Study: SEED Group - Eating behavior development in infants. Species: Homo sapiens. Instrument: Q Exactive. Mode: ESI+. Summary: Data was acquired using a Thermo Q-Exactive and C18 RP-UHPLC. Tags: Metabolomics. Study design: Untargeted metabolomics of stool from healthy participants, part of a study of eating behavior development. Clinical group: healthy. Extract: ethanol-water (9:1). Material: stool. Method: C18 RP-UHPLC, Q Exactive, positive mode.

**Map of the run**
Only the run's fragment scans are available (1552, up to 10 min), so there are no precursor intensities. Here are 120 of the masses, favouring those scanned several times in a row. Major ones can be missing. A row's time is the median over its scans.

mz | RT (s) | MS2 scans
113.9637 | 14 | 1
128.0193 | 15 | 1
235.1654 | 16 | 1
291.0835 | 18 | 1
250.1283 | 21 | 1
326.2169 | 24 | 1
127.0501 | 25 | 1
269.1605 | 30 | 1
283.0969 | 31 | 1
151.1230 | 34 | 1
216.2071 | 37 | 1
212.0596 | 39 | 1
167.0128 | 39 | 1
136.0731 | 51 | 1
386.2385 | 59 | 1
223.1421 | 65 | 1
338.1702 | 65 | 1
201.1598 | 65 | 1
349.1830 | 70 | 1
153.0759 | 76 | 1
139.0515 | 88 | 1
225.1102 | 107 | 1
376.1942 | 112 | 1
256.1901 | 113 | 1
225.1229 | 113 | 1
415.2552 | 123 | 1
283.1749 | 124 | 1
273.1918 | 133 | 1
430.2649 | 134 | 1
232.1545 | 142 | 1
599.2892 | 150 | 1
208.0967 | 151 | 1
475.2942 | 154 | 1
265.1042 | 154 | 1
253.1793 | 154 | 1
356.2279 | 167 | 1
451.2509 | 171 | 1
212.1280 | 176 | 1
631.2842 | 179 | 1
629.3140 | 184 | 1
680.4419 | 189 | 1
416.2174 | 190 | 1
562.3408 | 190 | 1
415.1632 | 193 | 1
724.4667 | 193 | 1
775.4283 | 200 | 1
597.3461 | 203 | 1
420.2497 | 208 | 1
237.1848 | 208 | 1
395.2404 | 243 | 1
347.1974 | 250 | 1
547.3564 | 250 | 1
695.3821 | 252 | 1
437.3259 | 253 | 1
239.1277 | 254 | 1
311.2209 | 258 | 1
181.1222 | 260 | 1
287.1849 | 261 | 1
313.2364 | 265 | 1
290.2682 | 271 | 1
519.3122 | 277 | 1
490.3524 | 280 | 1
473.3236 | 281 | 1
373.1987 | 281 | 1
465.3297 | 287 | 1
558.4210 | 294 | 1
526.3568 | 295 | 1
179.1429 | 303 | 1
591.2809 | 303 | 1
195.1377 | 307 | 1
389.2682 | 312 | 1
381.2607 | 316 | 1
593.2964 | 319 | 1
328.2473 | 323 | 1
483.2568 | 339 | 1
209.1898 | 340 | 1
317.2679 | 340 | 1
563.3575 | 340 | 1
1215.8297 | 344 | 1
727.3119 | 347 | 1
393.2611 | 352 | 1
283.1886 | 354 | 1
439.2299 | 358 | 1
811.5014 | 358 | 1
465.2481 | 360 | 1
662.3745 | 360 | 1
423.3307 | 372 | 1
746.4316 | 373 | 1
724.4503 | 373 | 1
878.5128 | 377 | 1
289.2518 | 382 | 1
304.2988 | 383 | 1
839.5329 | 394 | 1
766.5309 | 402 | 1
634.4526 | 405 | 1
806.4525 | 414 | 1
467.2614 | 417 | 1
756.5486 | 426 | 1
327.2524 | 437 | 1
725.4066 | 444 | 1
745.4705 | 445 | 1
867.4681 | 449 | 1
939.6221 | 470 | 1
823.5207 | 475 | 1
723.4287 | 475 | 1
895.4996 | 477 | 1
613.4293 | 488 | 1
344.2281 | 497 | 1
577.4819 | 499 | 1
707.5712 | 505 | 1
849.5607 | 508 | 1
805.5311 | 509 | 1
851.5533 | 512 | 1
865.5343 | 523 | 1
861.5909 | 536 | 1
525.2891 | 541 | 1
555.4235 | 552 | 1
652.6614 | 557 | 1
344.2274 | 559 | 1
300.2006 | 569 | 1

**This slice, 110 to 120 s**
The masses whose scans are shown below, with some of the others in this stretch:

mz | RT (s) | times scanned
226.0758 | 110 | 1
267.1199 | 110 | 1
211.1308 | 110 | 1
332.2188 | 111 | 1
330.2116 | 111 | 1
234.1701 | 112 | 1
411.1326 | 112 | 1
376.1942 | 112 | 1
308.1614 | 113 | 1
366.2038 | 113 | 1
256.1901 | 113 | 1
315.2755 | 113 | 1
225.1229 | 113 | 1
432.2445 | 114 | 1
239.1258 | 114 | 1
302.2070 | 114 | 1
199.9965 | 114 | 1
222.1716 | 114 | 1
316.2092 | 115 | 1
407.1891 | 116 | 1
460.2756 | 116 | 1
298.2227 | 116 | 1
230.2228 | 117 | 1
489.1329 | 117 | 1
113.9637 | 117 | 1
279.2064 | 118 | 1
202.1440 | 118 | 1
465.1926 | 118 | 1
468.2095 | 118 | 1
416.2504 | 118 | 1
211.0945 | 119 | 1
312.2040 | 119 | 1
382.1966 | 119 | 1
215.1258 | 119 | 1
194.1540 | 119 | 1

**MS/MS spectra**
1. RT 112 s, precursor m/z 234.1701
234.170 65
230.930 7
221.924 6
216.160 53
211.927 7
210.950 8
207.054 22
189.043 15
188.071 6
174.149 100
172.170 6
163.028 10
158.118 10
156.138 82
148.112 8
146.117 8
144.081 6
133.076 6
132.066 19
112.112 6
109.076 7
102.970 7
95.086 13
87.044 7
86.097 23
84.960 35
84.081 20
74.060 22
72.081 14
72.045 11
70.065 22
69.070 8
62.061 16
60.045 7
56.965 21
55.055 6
Likely formula C11H23NO4 ([M+H]+, ion C11H24NO4+). Estimated probability 0.74.
Peak assignments:
  55.055 C4H7+
  60.045 C2H6NO+
  62.061 C2H8NO+
  69.070 C5H9+
  70.065 C4H8N+
  72.045 C3H6NO+
  72.081 C4H10N+
  74.060 C3H8NO+
  84.081 C5H10N+
  86.097 C5H12N+
  87.044 C4H7O2+
  95.086 C7H11+
  112.112 C7H14N+
  132.066 C5H10NO3+
  146.117 C7H16NO2+ (C4H8O2 lost)
  148.112 C10H14N+
  156.138 C9H18NO+ (C2H6O3 lost)
  158.118 C8H16NO2+ (C3H8O2 lost)
  172.170 C10H22NO+ (CH2O3 lost)
  174.149 C9H20NO2+ (C2H4O2 lost)
  216.160 C11H22NO3+ (H2O lost)
  234.170 precursor

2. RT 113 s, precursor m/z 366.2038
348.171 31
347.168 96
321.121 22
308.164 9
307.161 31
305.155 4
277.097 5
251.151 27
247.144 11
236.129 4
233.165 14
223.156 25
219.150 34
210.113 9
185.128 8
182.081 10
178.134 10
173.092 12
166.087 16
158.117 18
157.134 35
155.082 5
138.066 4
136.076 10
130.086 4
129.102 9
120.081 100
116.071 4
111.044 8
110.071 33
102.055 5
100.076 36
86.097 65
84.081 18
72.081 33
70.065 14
Likely formula C18H27N3O5 ([M+H]+, ion C18H28N3O5+). Estimated probability 0.90.
Peak assignments:
  70.065 C4H8N+
  72.081 C4H10N+
  84.081 C5H10N+
  86.097 C5H12N+
  100.076 C5H10NO+
  102.055 C4H8NO2+
  110.071 C5H8N3+
  111.044 C6H7O2+
  120.081 C8H10N+
  129.102 C6H13N2O+
  130.086 C6H12NO2+
  136.076 C8H10NO+
  155.082 C7H11N2O2+
  157.134 C8H17N2O+
  158.117 C8H16NO2+
  166.087 C9H12NO2+
  173.092 C7H13N2O3+
  178.134 C10H16N3+
  182.081 C9H12NO3+
  185.128 C9H17N2O2+
  210.113 C11H16NO3+
  219.150 C13H19N2O+
  223.156 C13H21NO2+•
  233.165 C14H21N2O+
  247.144 C14H19N2O2+
  251.151 C14H21NO3+•

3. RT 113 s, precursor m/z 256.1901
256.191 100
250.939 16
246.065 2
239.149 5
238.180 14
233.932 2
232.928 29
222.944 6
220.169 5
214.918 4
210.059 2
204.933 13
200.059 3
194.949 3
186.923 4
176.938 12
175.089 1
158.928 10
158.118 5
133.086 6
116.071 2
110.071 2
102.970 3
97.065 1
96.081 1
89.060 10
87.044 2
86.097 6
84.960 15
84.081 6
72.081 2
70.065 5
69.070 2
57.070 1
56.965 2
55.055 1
Likely formula C14H25NO3 ([M+H]+, ion C14H26NO3+).

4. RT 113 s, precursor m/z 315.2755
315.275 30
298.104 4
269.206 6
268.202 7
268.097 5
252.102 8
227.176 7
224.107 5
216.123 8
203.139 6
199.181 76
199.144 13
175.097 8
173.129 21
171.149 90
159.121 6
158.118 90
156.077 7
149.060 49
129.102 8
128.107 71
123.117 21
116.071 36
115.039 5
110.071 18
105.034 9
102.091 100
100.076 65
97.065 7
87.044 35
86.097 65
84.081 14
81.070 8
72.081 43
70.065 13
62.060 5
Candidate ion formulas, none certain: C16H35N4O2+ 0.65. Top candidate: [M+H]+ of C16H34N4O2. Assuming C16H35N4O2+: fragments: 227.176 C12H23N2O2+, 199.181 C11H23N2O+, 199.144 C10H19N2O2+, 173.129 C8H17N2O2+, 171.149 C9H19N2O+, 158.118 C8H16NO2+, 156.077 C6H10N3O2+, 149.060 C9H9O2+, 129.102 C6H13N2O+, 128.107 C7H14NO+, 123.117 C9H15+, 116.071 C5H10NO2+, 110.071 C5H8N3+, 105.034 C7H5O+, 102.091 C5H12NO+, 100.076 C5H10NO+, 97.065 C6H9O+, 87.044 C4H7O2+, 86.097 C5H12N+, 84.081 C5H10N+, 81.070 C6H9+, 72.081 C4H10N+, 70.065 C4H8N+, 62.060 C2H8NO+.

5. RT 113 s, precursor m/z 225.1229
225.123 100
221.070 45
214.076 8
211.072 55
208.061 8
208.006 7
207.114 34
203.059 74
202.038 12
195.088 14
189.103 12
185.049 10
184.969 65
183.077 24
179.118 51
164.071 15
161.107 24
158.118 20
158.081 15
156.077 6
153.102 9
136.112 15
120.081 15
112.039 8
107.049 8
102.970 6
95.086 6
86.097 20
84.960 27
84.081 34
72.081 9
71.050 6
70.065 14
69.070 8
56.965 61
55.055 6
Tentative composition C11H17N2O3+.

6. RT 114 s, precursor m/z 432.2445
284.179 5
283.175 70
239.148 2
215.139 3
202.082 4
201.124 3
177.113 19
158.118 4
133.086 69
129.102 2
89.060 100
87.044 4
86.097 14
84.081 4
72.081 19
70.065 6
Tentative composition C17H38NO11+. Estimated probability 0.61.
Candidates for C17H34O11 [M+NH4]+, with the chance of each:
  OCCOCCOCCOCCOCCOCCOC1OCC(O)C(O)C1O (in silico): 0.09
  O=C(O)OCCOCCOCCOCCOCCOCCOCCOCCO: 0.08
  OCCOCCOCCOCCOCCOCCOC1OC(CO)C(O)C1O (in silico): 0.04
  not listed: 0.79
Peak assignments:
  87.044 C4H7O2+
  89.060 C4H9O2+
  158.118 C8H16NO2+
  177.113 C8H17O4+
  283.175 C12H27O7+

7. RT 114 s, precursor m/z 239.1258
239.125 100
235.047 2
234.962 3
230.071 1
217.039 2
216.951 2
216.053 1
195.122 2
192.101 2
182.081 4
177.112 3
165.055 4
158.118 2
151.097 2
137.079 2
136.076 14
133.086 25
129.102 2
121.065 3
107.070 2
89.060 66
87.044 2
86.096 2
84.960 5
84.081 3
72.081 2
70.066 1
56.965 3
Tentative composition C11H20NaO4+. This scan alone may not settle the call. Estimated probability 0.79.
Peak assignments:
  89.060 C4H9O2+
  121.065 C8H9O+
  177.112 C8H17O4+ (C3H3Na lost)
  239.125 precursor

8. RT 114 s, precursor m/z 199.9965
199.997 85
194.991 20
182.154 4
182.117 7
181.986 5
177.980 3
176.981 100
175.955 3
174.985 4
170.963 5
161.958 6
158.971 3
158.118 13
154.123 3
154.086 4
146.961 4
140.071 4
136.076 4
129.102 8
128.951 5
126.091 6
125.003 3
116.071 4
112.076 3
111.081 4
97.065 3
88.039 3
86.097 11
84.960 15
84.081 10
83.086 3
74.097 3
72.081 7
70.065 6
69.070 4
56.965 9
Likely inorganic or metal-containing ion. Estimated probability 0.80.

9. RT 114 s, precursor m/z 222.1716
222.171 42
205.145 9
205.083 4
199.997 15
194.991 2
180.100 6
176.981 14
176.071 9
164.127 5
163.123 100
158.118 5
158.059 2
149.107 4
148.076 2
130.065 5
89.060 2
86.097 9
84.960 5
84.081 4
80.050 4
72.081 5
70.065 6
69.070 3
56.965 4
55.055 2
Tentative composition C11H20N5+. Estimated probability 0.56.
Peak assignments:
  70.065 C4H8N+
  72.081 C4H10N+
  80.050 C5H6N+
  84.081 C5H10N+
  86.097 C5H12N+
  149.107 C9H13N2+ (C2H7N3 lost)
  163.123 C10H15N2+ (CH5N3 lost)
  205.145 C11H17N4+ (NH3 lost)
  222.171 precursor

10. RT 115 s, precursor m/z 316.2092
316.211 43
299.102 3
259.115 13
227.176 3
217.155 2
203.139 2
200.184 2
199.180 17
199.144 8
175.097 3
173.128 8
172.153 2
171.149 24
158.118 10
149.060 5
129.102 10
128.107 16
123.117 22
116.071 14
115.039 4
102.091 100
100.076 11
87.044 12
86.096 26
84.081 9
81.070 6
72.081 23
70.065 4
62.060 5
Likely formula C16H29NO5 ([M+H]+, ion C16H30NO5+). Estimated probability 0.75.
Candidates for C16H29NO5 [M+H]+, with the chance of each:
  COC(=O)CCC(=O)OCCN1C(C)(C)CC(O)CC1(C)C: 0.14
  CC1(C)CC(OC(=O)CCCC(=O)O)CC(C)(C)N1CCO (in silico): 0.12
  not listed: 0.74
Peak assignments:
  62.060 C2H8NO+
  72.081 C4H10N+
  81.070 C6H9+
  84.081 C5H10N+
  86.096 C5H12N+
  87.044 C4H7O2+
  100.076 C5H10NO+
  102.091 C5H12NO+
  115.039 C5H7O3+
  116.071 C5H10NO2+
  123.117 C9H15+
  128.107 C7H14NO+
  149.060 C9H9O2+
  158.118 C8H16NO2+
  316.211 precursor

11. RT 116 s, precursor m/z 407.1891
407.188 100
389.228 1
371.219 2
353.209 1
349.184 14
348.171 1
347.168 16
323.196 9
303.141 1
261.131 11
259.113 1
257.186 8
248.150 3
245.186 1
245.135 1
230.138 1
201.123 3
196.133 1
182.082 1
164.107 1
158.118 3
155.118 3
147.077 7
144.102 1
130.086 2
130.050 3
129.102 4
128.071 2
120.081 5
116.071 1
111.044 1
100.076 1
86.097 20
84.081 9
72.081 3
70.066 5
Losses from the precursor: C2H4O2 to 347.168, C6H10O4 to 261.131. Fragments with one fitting formula: 130.050 C5H8NO3+, 128.071 C6H10NO2+, 120.081 C8H10N+, 116.071 C5H10NO2+, 100.076 C5H10NO+, 86.097 C5H12N+, 84.081 C5H10N+, 72.081 C4H10N+, 70.066 C4H8N+. Possible markers: 120.081 (phenylalanine immonium), 86.097 (leucine or isoleucine immonium), 84.081 (lysine or pipecolate immonium).

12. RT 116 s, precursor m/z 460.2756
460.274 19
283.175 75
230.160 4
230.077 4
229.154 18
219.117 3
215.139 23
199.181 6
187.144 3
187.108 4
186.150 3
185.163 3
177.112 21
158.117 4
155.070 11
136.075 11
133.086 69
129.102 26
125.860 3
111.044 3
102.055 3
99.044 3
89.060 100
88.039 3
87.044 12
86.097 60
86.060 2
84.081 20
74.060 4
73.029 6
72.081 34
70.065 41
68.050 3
Ion formula C19H42NO11+; adduct and structure open. This scan alone may not settle the call. Estimated probability 0.93.
Peak assignments:
  73.029 C3H5O2+
  87.044 C4H7O2+
  89.060 C4H9O2+
  155.070 C8H11O3+
  158.117 C8H16NO2+
  177.112 C8H17O4+
  283.175 C12H27O7+
  460.274 precursor

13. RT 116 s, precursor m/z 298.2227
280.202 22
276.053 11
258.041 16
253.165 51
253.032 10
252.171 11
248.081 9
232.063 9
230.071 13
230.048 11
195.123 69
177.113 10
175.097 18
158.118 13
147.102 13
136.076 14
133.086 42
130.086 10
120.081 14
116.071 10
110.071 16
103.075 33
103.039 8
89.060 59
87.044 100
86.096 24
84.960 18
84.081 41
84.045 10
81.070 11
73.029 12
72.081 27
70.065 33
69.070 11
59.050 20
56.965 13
Losses from the precursor: C2H7N to 253.165. Fragments with one fitting formula: 89.060 C4H9O2+, 87.044 C4H7O2+, 86.096 C5H12N+, 84.081 C5H10N+, 84.045 C4H6NO+, 81.070 C6H9+, 73.029 C3H5O2+, 72.081 C4H10N+, 70.065 C4H8N+, 69.070 C5H9+, 59.050 C3H7O+. Possible markers: 89.060 (polyethylene glycol unit), 86.096 (leucine or isoleucine immonium), 84.081 (lysine or pipecolate immonium).

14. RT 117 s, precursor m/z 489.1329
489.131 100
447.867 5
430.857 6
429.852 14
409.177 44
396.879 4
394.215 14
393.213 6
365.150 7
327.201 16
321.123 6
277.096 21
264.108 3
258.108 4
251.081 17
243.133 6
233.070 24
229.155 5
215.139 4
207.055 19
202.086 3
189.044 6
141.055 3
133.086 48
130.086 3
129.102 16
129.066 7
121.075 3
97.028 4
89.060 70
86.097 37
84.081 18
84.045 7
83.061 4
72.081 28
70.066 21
Losses from the precursor: SO3 to 409.177. Fragments with one fitting formula: 129.102 C6H13N2O+, 89.060 C4H9O2+, 86.097 C5H12N+, 84.081 C5H10N+, 84.045 C4H6NO+, 83.061 C4H7N2+, 72.081 C4H10N+, 70.066 C4H8N+. Possible markers: 89.060 (polyethylene glycol unit), 86.097 (leucine or isoleucine immonium), 84.081 (lysine or pipecolate immonium).

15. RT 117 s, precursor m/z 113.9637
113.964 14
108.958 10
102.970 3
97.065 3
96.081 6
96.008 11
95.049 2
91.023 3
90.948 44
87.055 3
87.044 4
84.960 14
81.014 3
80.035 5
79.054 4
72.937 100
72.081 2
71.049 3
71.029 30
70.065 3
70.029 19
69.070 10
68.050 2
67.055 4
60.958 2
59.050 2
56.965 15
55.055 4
Likely iron adduct ion: FeC2H4NO+. Estimated probability 0.97.

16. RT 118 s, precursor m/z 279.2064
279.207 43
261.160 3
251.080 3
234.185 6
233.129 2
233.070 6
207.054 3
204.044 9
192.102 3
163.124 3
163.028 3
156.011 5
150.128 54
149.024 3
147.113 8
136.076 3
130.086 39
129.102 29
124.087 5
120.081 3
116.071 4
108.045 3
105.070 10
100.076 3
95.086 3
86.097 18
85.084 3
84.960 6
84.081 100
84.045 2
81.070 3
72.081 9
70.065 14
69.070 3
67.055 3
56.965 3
Tentative composition C16H27N2O2+. Estimated probability 0.78.
Peak assignments:
  70.065 C4H8N+
  72.081 C4H10N+
  84.081 C5H10N+
  86.097 C5H12N+
  105.070 C8H9+
  129.102 C6H13N2O+
  130.086 C6H12NO2+
  147.113 C6H15N2O2+
  150.128 C10H16N+
  234.185 C15H24NO+ (CH3NO lost)
  279.207 precursor

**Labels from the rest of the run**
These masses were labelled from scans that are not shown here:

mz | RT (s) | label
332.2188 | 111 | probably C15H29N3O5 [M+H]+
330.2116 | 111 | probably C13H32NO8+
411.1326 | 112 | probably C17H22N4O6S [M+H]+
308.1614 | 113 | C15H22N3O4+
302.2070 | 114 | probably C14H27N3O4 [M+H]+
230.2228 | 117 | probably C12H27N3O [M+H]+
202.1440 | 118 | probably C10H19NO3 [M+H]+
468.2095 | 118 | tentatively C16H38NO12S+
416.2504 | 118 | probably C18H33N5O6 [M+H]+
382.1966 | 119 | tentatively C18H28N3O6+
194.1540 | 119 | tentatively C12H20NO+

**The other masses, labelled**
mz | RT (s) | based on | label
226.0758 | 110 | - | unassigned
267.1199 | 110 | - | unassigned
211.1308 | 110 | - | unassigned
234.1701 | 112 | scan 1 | probably C11H23NO4 [M+H]+
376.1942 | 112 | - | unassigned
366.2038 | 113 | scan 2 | probably C18H27N3O5 [M+H]+
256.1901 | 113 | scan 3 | probably C14H25NO3 [M+H]+
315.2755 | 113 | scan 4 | unassigned
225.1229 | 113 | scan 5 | tentatively C11H17N2O3+
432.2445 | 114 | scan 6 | tentatively C17H38NO11+
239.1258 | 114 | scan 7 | tentatively C11H20NaO4+
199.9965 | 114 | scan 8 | probably an inorganic or metal-containing ion
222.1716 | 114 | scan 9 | tentatively C11H20N5+
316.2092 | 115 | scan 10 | probably C16H29NO5 [M+H]+
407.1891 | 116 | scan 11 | unassigned
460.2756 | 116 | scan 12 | probably C19H42NO11+
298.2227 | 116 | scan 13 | unassigned
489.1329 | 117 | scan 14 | unassigned
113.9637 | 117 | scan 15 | probably an iron adduct ion
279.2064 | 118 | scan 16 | tentatively C16H27N2O2+
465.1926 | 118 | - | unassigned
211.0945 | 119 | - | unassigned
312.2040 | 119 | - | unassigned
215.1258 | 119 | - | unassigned